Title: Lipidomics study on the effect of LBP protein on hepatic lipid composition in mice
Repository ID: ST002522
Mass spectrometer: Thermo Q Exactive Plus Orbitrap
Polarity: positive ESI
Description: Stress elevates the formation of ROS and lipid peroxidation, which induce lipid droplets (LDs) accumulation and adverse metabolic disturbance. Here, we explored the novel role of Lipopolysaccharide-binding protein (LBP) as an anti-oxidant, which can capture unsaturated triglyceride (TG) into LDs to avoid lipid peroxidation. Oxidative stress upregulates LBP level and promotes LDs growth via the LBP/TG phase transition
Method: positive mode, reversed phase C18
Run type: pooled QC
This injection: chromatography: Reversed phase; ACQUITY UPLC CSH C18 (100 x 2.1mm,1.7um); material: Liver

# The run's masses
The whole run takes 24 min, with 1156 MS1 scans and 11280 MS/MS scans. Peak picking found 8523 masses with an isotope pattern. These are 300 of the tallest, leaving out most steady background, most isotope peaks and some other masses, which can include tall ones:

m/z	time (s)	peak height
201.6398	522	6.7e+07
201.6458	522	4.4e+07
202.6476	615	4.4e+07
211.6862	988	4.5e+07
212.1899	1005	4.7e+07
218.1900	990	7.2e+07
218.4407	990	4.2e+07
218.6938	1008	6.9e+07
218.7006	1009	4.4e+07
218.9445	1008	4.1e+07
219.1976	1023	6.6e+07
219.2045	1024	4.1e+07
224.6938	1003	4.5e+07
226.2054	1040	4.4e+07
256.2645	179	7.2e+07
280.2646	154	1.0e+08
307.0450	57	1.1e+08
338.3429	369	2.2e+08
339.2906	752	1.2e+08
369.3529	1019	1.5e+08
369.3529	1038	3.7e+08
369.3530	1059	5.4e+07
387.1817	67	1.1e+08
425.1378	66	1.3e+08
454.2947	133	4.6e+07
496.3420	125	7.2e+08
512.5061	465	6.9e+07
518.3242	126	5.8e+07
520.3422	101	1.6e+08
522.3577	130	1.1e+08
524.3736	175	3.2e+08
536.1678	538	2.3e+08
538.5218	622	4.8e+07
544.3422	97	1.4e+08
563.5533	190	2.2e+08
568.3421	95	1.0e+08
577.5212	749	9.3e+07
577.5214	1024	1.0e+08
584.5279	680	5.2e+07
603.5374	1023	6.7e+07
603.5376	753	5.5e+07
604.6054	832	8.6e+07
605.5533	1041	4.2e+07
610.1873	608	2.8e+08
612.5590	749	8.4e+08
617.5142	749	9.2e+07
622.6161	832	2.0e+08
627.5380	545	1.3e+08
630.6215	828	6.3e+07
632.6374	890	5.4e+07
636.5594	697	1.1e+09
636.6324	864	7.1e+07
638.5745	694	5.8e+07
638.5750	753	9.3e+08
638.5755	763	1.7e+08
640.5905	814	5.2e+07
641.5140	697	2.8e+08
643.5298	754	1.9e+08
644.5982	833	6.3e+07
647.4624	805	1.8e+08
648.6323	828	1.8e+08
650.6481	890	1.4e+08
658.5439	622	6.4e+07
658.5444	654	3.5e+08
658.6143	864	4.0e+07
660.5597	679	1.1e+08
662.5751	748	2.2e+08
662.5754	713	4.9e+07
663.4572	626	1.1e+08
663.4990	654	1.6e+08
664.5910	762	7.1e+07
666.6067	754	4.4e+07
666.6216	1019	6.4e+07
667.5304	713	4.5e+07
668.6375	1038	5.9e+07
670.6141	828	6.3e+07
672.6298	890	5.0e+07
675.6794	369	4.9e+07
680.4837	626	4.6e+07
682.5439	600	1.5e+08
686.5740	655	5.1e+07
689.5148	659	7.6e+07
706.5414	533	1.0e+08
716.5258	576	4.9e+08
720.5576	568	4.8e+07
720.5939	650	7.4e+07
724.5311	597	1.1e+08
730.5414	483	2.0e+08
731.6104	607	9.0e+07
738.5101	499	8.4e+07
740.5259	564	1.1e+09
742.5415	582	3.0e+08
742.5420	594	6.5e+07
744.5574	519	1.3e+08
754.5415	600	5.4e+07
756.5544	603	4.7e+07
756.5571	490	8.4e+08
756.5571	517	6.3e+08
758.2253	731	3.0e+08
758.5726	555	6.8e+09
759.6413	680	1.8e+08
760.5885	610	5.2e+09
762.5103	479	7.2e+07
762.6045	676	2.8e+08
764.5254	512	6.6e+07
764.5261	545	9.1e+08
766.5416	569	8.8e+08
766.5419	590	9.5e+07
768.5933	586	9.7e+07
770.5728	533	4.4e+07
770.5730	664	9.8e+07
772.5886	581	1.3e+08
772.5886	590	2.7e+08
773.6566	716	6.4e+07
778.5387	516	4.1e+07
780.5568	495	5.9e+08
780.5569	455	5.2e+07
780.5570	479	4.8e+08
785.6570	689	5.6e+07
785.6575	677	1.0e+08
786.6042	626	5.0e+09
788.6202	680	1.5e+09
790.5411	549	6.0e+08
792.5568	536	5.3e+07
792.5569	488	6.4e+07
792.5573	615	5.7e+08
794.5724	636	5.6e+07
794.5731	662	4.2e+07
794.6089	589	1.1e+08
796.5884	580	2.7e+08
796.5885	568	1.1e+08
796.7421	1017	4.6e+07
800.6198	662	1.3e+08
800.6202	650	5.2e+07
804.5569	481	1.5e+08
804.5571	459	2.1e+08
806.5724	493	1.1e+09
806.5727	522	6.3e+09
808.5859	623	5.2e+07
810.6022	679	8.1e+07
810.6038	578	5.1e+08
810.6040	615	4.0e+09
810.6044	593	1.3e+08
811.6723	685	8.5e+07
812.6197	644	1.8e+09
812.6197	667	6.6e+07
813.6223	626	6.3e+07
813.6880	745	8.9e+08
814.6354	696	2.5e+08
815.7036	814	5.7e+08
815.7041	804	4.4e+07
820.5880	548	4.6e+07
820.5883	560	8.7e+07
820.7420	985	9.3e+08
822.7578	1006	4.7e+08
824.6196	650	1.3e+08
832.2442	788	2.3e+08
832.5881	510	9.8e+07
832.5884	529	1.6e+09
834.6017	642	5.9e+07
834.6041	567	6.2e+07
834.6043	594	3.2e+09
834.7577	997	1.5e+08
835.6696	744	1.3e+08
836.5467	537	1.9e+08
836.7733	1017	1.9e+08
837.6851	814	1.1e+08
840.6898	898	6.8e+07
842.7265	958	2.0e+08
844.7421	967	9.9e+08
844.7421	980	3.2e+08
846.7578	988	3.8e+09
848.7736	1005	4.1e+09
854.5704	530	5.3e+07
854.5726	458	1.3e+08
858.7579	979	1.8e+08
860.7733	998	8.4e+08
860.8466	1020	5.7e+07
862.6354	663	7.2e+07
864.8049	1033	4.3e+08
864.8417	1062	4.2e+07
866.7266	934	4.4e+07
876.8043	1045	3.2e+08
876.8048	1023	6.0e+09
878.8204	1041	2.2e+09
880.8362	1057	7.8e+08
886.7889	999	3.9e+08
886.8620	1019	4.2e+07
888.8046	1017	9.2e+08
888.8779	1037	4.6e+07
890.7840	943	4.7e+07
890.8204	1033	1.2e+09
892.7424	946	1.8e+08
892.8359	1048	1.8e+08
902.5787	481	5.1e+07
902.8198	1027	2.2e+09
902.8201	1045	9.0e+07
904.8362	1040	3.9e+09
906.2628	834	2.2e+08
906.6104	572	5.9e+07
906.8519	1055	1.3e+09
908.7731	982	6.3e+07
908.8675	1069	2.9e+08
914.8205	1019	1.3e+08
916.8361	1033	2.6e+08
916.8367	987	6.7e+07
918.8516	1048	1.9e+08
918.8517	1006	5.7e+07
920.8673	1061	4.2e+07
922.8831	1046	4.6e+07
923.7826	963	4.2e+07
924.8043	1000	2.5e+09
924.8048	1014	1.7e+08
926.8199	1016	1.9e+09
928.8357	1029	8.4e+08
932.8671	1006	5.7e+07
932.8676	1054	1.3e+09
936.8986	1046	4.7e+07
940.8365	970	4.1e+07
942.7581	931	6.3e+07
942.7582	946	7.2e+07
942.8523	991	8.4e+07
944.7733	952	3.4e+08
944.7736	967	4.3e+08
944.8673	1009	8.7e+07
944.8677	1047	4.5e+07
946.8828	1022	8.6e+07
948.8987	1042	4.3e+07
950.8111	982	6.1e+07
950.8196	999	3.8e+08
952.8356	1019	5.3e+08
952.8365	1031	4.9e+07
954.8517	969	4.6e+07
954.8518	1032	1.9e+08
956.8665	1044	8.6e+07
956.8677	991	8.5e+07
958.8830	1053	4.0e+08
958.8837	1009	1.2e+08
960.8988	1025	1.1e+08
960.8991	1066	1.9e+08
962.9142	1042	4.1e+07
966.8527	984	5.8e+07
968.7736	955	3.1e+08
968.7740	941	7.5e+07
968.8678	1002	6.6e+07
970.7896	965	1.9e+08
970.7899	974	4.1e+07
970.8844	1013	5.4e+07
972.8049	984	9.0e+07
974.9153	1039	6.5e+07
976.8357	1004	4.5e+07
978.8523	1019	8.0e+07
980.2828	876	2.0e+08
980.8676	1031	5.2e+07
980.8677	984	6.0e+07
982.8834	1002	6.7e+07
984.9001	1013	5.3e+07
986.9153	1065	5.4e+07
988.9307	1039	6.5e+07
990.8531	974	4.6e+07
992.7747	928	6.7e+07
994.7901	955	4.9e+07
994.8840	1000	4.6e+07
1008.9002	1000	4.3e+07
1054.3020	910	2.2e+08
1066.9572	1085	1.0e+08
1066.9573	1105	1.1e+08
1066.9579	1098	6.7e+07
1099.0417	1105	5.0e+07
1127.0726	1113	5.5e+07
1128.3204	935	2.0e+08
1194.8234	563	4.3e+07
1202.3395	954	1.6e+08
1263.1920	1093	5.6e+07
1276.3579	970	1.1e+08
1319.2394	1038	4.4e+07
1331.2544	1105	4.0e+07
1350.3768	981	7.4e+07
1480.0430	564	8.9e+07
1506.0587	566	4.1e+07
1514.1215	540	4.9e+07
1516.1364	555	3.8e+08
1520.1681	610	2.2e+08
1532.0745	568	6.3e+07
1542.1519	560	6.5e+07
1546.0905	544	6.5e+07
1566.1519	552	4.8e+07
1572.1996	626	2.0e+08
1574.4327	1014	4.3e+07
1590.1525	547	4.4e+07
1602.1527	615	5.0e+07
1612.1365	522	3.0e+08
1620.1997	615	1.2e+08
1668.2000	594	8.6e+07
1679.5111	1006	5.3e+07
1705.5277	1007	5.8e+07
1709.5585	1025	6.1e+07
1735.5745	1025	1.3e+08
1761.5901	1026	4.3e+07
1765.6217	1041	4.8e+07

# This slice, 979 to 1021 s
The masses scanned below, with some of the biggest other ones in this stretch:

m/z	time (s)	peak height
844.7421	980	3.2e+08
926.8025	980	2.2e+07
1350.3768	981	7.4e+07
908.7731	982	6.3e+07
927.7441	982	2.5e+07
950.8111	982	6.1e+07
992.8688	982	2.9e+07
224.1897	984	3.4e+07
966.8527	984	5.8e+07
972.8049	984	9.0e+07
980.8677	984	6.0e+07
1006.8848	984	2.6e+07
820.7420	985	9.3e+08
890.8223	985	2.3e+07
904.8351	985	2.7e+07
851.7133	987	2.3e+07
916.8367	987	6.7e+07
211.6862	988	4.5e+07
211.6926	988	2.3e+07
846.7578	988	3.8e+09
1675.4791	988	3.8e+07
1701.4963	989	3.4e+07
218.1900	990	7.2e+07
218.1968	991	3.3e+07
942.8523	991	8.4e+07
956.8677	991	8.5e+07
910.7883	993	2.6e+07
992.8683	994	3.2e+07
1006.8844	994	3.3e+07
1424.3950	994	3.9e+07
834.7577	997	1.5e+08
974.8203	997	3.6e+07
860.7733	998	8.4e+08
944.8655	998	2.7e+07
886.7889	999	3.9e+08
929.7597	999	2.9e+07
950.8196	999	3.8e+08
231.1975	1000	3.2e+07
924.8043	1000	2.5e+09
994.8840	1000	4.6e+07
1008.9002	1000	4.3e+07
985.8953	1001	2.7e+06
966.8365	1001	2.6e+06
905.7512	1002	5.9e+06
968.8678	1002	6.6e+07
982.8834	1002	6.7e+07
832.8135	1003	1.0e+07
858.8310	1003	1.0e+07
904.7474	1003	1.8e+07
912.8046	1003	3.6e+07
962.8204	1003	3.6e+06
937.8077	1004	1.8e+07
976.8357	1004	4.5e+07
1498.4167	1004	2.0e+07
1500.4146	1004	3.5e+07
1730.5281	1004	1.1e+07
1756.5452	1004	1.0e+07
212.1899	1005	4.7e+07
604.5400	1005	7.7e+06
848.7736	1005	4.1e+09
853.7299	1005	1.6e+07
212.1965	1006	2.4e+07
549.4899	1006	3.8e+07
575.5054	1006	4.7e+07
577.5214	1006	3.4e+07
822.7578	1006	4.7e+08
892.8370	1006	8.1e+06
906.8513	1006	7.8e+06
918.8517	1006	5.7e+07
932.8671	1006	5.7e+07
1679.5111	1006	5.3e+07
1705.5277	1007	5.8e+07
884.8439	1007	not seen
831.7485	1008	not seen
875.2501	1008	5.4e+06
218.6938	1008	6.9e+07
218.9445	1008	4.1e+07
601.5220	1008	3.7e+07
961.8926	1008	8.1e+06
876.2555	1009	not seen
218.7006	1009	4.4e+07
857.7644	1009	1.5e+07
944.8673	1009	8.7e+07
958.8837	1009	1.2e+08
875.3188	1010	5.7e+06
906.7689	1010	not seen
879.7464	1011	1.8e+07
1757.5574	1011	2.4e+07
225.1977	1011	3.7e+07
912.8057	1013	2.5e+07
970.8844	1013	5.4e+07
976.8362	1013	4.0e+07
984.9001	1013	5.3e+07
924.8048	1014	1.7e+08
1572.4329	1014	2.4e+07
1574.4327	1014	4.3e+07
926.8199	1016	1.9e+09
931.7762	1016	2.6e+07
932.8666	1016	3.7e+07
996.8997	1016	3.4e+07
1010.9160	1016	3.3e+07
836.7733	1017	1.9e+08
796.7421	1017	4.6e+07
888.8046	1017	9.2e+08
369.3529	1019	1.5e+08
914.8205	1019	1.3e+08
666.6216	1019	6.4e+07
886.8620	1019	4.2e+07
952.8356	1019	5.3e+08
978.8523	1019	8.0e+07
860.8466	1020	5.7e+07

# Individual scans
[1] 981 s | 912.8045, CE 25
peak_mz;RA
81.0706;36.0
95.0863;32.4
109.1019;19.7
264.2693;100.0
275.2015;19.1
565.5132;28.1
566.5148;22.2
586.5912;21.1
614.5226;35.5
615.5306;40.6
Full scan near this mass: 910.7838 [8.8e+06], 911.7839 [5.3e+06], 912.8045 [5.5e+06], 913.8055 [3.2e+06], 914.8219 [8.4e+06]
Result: Ion formula C58H106NO6+; adduct and structure open.

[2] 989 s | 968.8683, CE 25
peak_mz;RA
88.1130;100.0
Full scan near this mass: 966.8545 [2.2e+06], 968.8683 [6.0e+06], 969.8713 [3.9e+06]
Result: Ion formula probably C62H114NO6+. This scan alone may not settle the call. (p = 0.70)

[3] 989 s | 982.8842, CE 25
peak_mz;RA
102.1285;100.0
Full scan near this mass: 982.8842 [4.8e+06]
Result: Ion formula probably C63H116NO6+. This scan alone may not settle the call. (p = 0.88)

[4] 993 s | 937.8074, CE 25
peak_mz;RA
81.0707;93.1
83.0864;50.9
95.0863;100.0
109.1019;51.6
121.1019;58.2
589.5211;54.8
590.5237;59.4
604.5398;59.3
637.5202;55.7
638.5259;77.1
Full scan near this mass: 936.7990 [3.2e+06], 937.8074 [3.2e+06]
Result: Ion formula probably C60H106NO6+.

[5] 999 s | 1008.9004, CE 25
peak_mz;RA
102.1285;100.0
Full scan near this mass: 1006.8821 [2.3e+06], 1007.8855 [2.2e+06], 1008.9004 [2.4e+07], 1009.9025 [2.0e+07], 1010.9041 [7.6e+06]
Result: Ion formula C65H118NO6+; adduct and structure open. This scan alone may not settle the call. (p = 0.92)

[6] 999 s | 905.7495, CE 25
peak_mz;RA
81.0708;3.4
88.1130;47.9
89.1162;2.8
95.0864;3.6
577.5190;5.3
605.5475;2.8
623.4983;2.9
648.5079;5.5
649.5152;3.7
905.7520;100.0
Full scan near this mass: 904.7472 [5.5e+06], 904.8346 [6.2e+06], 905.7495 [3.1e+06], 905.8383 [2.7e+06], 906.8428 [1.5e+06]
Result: Ion formula C57H100NaO6+; adduct and structure open. What was isolated is the M+2 isotope of that ion.

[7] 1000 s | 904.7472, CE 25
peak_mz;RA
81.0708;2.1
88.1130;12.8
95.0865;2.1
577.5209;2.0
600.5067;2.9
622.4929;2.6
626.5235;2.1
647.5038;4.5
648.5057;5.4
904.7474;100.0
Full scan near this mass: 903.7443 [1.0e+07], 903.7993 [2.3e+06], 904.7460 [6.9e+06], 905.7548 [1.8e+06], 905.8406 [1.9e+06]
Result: Ion formula C57H100NaO6+; adduct and structure open. What was isolated is the M+1 isotope of that ion.

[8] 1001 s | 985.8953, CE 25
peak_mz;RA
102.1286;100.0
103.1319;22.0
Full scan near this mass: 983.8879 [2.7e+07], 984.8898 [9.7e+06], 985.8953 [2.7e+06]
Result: Ion formula probably C62H117N2O6+. This ion alone may not settle the call. (p = 0.81).
Assigned peaks: 102.1286 C6H16N+

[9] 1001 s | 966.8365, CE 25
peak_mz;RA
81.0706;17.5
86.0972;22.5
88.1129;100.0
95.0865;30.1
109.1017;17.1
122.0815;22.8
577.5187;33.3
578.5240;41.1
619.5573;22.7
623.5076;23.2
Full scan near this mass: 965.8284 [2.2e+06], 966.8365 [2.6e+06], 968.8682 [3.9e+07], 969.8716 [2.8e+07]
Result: Ion formula probably C62H110NO6+. What was isolated is the M+2 isotope of that ion. (p = 0.63)

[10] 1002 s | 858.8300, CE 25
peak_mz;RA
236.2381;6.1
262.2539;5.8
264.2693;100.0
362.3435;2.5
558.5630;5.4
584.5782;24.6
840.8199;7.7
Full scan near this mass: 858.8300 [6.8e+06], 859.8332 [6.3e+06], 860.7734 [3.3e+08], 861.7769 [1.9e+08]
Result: Ion formula probably C56H108NO4+.

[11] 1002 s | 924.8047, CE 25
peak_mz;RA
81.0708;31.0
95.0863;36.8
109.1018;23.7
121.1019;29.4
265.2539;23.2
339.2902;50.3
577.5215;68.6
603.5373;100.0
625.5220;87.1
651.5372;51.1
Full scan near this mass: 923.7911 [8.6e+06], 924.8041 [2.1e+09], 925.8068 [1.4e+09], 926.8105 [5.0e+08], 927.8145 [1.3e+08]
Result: Level 3: TG 56:6 | C59H102O6 | [M+NH4]+.
Assigned peaks: 81.0708 C6H9+ | 95.0863 C7H11+ | 109.1018 C8H13+ | 265.2539 C18H33O+ | 577.5215 C37H69O4+ | 603.5373 C39H71O4+ | 625.5220 C41H69O4+

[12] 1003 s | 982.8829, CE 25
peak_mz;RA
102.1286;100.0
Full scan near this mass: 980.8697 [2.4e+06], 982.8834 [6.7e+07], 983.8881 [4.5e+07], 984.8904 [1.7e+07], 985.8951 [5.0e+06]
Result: Ion formula probably C63H116NO6+. (p = 0.51)

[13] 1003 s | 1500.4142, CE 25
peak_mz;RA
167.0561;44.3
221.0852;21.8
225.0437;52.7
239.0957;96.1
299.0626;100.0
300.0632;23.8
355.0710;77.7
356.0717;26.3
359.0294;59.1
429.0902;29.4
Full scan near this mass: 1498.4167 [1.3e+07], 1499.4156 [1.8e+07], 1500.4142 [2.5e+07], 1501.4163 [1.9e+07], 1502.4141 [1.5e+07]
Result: Reads as siloxane background ion. (p = 0.95)

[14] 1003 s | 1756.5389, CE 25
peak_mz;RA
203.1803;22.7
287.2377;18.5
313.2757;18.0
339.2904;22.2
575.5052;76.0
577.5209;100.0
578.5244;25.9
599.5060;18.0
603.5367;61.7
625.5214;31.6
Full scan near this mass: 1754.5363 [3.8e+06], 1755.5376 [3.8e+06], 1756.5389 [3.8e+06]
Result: Ion formula probably C114H204NaO10+. This ion alone may not settle the call. Much of the strong signal is not assigned to this ion.

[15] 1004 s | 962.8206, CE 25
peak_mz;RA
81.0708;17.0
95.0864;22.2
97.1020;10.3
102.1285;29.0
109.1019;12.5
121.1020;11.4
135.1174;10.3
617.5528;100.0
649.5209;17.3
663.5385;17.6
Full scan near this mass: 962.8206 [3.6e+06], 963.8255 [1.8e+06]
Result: Ion formula C62H108NO6+; adduct and structure open. (p = 0.98). Class: Glycerolipids.
Assigned peaks: 81.0708 C6H9+ | 95.0864 C7H11+ | 97.1020 C7H13+ | 109.1019 C8H13+ | 135.1174 C10H15+ | 663.5385 C44H71O4+

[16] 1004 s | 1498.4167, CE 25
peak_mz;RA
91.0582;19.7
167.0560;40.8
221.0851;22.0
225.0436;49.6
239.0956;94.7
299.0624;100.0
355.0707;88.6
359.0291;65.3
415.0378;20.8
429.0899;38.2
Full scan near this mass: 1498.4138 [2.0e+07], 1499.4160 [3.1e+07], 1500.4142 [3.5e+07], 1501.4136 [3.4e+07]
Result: Reads as siloxane background ion. (p = 0.95)

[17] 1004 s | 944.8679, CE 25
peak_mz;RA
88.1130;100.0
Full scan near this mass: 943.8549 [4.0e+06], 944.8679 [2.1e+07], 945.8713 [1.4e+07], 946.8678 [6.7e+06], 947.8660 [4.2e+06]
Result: Ion formula probably C60H114NO6+. (p = 0.82)

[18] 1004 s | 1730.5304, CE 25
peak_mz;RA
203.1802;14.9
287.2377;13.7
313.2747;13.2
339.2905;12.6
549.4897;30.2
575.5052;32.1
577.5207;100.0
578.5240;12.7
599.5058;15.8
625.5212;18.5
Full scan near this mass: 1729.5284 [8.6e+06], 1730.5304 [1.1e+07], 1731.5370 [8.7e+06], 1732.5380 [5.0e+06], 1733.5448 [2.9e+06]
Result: Ion formula probably C114H201O10+. This ion alone may not settle the call. Much of the strong signal is not assigned to this ion.

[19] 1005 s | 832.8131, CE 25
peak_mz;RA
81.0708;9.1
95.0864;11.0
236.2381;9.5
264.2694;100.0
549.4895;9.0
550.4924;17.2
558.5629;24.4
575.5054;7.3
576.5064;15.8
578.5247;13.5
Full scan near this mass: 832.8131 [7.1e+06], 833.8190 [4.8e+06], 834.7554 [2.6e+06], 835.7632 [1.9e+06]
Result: By mass alone: 95.0864 C7H11+, 81.0708 C6H9+. Formula: undetermined. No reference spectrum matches.

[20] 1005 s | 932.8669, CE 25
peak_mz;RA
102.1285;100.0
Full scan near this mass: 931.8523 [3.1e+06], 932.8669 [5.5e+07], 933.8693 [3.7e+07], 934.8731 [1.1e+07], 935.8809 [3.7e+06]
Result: Ion formula C59H114NO6+; adduct and structure open. (p = 0.95) Class: Glycerolipids. This scan alone may not settle the call.

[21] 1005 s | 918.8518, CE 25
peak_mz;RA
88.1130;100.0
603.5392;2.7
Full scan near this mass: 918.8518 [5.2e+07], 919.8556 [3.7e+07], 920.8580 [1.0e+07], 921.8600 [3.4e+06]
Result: Ion formula probably C58H112NO6+. (p = 0.75)

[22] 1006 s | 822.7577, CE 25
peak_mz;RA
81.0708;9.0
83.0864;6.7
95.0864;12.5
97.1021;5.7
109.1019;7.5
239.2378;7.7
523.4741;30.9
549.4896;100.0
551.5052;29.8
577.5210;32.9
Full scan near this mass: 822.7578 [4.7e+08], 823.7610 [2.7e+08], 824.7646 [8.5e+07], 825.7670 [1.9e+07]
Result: triacylglycerol; TG 48:1; C51H96O6; [M+NH4]+. Only the total of carbons and double bonds is known.
Assigned peaks: 81.0708 C6H9+ | 83.0864 C6H11+ | 95.0864 C7H11+ | 97.1021 C7H13+ | 109.1019 C8H13+

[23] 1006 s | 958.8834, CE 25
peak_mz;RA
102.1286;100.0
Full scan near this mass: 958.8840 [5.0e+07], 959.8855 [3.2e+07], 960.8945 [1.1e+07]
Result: Ion formula probably C61H116NO6+. This scan alone may not settle the call. (p = 0.88)

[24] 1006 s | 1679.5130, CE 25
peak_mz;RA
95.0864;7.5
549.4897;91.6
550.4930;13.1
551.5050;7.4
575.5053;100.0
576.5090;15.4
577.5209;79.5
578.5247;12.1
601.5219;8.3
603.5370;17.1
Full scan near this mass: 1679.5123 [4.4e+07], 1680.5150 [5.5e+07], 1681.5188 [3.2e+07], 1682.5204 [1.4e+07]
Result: Ion formula C106H200NO12+; adduct and structure open. This ion alone may not settle the call. Much of the strong signal is not assigned to this ion.

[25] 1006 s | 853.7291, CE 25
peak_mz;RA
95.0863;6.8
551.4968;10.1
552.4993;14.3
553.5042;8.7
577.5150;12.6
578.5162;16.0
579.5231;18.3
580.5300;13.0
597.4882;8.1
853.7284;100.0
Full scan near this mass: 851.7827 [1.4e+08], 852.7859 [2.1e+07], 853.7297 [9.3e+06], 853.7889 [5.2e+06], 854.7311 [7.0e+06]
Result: Ion formula C53H98NaO6+; adduct and structure open. This ion alone may not settle the call.

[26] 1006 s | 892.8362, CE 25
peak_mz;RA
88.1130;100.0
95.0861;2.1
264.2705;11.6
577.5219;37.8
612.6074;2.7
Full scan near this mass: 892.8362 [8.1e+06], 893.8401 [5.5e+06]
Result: Ion formula probably C56H110NO6+. (p = 0.79). Class: Glycerolipids.
Assigned peaks: 264.2705 C18H34N+ | 577.5219 C37H69O4+

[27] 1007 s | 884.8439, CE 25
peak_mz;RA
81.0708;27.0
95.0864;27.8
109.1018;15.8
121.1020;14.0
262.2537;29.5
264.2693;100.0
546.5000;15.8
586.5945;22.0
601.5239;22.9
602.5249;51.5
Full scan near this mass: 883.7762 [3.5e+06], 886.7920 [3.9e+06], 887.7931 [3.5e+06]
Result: By mass alone: 109.1018 C8H13+, 95.0864 C7H11+, 81.0708 C6H9+. Formula: undetermined. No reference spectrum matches.

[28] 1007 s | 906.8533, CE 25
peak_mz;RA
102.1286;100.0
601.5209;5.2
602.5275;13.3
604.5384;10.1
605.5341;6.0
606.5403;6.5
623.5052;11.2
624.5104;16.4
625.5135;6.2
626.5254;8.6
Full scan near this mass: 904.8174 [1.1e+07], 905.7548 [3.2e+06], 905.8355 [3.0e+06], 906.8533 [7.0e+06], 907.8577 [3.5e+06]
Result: Ion formula probably C57H112NO6+. (p = 0.59)

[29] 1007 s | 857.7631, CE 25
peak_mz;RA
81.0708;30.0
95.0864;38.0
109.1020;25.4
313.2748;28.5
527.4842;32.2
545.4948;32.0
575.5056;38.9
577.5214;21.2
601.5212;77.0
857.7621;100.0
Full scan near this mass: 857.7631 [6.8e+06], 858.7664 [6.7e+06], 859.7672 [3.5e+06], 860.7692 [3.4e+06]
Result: Ion formula C55H101O6+; adduct and structure open.

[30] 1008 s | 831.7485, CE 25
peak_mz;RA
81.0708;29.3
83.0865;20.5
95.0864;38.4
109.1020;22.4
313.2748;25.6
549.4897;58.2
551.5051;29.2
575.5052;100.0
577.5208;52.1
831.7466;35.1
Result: Ion formula C53H99O6+; adduct and structure open.

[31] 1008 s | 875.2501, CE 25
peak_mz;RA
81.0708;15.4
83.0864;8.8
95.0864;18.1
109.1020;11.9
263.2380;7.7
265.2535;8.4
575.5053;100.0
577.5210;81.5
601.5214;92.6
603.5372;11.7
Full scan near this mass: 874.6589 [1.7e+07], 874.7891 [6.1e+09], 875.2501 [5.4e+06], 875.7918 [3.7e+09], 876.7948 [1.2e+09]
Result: By mass alone: 109.1020 C8H13+, 95.0864 C7H11+, 83.0864 C6H11+, 81.0708 C6H9+. Formula: undetermined. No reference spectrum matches. The spectrum may be mixed.

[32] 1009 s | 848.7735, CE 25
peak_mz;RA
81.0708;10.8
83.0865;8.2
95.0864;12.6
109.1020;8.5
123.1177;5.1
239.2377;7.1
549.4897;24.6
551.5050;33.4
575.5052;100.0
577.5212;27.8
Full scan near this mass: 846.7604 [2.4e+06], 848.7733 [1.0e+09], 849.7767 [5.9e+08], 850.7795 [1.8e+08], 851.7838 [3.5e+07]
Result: Level 3: TG 50:2 | C53H98O6 | [M+NH4]+.
Assigned peaks: 81.0708 C6H9+ | 83.0865 C6H11+ | 95.0864 C7H11+ | 109.1020 C8H13+ | 123.1177 C9H15+

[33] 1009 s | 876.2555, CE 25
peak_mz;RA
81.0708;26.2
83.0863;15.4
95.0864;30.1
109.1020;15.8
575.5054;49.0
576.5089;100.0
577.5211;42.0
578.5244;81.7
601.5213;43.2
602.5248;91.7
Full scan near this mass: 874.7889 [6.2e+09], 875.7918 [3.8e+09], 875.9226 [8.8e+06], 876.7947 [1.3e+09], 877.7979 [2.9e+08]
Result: By mass alone: 109.1020 C8H13+, 95.0864 C7H11+, 83.0863 C6H11+, 81.0708 C6H9+. Formula: undetermined. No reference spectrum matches.

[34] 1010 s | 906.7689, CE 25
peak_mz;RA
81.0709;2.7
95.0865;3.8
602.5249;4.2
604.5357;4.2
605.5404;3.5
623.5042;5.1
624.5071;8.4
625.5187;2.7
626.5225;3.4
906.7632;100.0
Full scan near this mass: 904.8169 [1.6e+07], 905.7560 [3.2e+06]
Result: By mass alone: 95.0865 C7H11+, 81.0709 C6H9+. Formula: undetermined. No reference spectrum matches.

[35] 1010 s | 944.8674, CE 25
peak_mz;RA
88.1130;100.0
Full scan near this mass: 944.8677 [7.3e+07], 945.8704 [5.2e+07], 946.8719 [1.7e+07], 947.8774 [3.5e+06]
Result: Ion formula C60H114NO6+; adduct and structure open. This scan alone may not settle the call. (p = 0.91)

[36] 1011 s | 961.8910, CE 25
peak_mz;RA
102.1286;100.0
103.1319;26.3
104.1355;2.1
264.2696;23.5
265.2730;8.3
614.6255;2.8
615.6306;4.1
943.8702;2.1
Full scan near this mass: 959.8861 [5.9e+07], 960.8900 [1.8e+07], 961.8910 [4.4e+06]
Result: Ion formula probably C60H117N2O6+. This ion alone may not settle the call. (p = 0.77).
Assigned peaks: 102.1286 C6H16N+

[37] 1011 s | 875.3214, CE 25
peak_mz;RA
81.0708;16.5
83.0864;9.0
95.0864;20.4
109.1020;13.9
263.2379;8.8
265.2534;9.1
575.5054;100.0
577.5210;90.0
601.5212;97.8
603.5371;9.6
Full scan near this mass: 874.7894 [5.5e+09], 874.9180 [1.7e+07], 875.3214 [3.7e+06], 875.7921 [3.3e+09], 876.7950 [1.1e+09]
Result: By mass alone: 109.1020 C8H13+, 95.0864 C7H11+, 83.0864 C6H11+, 81.0708 C6H9+. Formula: undetermined. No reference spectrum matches. The spectrum may be mixed.

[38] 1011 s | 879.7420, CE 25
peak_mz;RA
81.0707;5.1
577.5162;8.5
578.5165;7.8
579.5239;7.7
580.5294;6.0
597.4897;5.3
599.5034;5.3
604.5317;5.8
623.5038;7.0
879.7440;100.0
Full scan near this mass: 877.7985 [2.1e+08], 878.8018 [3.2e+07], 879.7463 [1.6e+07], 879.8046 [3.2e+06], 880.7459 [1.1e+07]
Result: By mass alone: 81.0707 C6H9+. Formula: undetermined. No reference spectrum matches.

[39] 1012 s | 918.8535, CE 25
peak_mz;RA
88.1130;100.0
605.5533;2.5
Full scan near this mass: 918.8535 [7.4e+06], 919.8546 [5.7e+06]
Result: Ion formula probably C58H112NO6+. (p = 0.75)

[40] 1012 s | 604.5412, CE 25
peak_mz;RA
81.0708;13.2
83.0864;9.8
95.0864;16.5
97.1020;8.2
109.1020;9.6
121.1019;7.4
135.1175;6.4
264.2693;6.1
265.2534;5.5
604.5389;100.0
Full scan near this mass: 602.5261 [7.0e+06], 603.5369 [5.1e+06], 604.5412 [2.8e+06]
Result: Ion formula probably C39H71O4+.

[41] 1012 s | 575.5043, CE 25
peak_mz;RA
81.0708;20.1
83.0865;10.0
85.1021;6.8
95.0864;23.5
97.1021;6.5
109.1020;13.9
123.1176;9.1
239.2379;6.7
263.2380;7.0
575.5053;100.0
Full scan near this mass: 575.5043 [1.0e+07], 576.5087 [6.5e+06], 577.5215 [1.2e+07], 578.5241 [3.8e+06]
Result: By mass alone: 123.1176 C9H15+, 109.1020 C8H13+, 97.1021 C7H13+, 95.0864 C7H11+, 85.1021 C6H13+, 83.0865 C6H11+, 81.0708 C6H9+. Formula: undetermined. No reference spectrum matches.

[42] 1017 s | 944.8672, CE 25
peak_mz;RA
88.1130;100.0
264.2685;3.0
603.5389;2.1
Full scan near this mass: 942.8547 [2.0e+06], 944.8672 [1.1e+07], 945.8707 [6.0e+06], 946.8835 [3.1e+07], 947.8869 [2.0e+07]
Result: Ion formula probably C60H114NO6+. (p = 0.85) Class: Glycerolipids.

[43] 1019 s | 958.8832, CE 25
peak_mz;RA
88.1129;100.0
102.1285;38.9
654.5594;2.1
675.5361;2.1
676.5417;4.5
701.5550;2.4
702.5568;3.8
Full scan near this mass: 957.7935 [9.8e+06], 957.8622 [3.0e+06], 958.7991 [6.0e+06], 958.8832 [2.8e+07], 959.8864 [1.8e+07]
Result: Ion formula probably C61H116NO6+. This scan alone may not settle the call. (p = 0.90)

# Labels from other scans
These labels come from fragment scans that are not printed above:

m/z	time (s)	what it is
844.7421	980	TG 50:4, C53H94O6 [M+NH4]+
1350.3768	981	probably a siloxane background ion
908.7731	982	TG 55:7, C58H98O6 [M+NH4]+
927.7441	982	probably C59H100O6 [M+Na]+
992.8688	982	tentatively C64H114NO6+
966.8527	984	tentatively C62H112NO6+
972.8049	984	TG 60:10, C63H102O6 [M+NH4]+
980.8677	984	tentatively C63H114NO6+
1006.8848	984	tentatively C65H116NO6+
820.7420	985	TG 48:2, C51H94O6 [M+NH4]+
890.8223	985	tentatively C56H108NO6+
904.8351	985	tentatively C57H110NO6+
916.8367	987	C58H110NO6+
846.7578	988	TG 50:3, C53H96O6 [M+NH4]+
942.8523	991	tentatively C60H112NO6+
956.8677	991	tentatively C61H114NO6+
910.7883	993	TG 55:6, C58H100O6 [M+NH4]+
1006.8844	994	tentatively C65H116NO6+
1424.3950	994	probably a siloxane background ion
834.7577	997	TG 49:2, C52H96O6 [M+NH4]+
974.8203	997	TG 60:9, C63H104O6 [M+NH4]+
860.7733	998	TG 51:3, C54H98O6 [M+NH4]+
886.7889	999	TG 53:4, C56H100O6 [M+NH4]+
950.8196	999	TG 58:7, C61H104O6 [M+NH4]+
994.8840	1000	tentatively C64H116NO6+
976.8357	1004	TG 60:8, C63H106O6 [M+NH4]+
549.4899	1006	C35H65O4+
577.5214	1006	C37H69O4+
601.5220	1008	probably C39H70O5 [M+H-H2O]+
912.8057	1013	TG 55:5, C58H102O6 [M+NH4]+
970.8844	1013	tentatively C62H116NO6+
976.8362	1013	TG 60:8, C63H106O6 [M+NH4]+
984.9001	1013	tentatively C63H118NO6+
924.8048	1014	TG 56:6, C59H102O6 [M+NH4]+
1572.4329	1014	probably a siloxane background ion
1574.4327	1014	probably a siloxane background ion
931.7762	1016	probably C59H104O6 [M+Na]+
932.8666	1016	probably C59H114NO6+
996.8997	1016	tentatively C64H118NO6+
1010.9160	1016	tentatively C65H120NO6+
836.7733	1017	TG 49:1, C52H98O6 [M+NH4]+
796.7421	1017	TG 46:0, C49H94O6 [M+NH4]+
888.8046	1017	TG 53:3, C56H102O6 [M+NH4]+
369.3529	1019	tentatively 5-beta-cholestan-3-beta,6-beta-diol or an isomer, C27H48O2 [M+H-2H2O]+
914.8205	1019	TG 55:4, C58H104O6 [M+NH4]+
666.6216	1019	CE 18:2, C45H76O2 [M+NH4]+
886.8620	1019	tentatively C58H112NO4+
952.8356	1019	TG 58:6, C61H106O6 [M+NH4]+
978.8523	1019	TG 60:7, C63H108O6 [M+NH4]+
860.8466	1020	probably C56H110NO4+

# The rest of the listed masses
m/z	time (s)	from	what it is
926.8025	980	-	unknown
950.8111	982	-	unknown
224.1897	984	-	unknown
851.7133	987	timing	probably [M+Na]+ of the molecule that gives 846.7578 (TG 50:3)
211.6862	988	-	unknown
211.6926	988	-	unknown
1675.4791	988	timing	probably [2M+NH4]+ of the molecule that gives 846.7578 (TG 50:3)
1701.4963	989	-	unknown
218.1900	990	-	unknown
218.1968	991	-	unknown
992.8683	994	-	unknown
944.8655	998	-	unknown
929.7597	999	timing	probably [M+Na]+ of the molecule that gives 924.8043 (TG 56:6)
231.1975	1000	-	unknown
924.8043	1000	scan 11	TG 56:6, C59H102O6 [M+NH4]+
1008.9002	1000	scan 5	probably C65H118NO6+
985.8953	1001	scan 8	tentatively C62H117N2O6+
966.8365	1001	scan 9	perhaps an isotope peak of C62H110NO6+
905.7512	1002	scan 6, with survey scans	probably an isotope peak of 903.7443
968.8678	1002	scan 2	tentatively C62H114NO6+
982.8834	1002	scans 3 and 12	tentatively C63H116NO6+
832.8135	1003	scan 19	unknown
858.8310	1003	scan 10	tentatively C56H108NO4+
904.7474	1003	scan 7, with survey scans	probably an isotope peak of 903.7443
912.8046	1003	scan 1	probably C58H106NO6+
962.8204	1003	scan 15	C62H108NO6+
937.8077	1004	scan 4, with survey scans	probably an isotope peak of 936.8051
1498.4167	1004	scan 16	probably a siloxane background ion
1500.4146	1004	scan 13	probably a siloxane background ion
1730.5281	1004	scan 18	tentatively C114H201O10+ (the spectrum may be mixed)
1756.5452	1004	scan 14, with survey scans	probably an isotope peak of 1755.5408, and not the ion that its scan alone suggests
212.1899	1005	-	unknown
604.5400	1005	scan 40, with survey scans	probably an isotope peak of 603.5371
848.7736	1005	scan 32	TG 50:2, C53H98O6 [M+NH4]+
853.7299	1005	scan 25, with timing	probably [M+Na]+ of the molecule that gives 848.7736 (TG 50:2)
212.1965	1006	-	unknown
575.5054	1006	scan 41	unknown
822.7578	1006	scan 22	TG 48:1, C51H96O6 [M+NH4]+
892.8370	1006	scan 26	tentatively C56H110NO6+
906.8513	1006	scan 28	tentatively C57H112NO6+
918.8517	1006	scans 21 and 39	tentatively C58H112NO6+
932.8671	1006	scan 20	probably C59H114NO6+
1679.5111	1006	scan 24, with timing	probably [2M+NH4]+ of the molecule that gives 848.7736 (TG 50:2)
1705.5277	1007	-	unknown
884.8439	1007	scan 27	unknown
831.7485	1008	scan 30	probably C53H99O6+ (not in the survey scan, so doubtful)
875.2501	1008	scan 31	unknown
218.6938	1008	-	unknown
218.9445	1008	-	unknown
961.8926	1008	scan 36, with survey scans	probably an isotope peak of 958.8837, and not the ion that its scan alone suggests
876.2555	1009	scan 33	unknown
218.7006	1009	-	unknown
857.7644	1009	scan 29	probably C55H101O6+
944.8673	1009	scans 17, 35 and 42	tentatively C60H114NO6+
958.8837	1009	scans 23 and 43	tentatively C61H116NO6+
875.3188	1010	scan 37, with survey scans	probably an isotope peak of 874.3132
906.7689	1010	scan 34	unknown
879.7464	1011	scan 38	unknown
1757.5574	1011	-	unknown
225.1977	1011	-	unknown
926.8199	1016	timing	probably [M+NH4]+ of the molecule that gives 931.7762 (C59H104O6)

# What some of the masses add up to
- At 988 s, 3 masses probably come from one molecule, TG 50:3 (C53H96O6): 846.7578 [M+NH4]+, 851.7133 [M+Na]+ and 1675.4791 [2M+NH4]+.
- At 1000 s, 2 masses probably come from one molecule, TG 56:6 (C59H102O6): 924.8043 [M+NH4]+ and 929.7597 [M+Na]+.
- At 1005 s, 3 masses probably come from one molecule, TG 50:2 (C53H98O6): 848.7736 [M+NH4]+, 853.7299 [M+Na]+ and 1679.5111 [2M+NH4]+.
- At 1016 s, 2 masses probably come from one molecule, C59H104O6: 931.7762 [M+Na]+ and 926.8199 [M+NH4]+.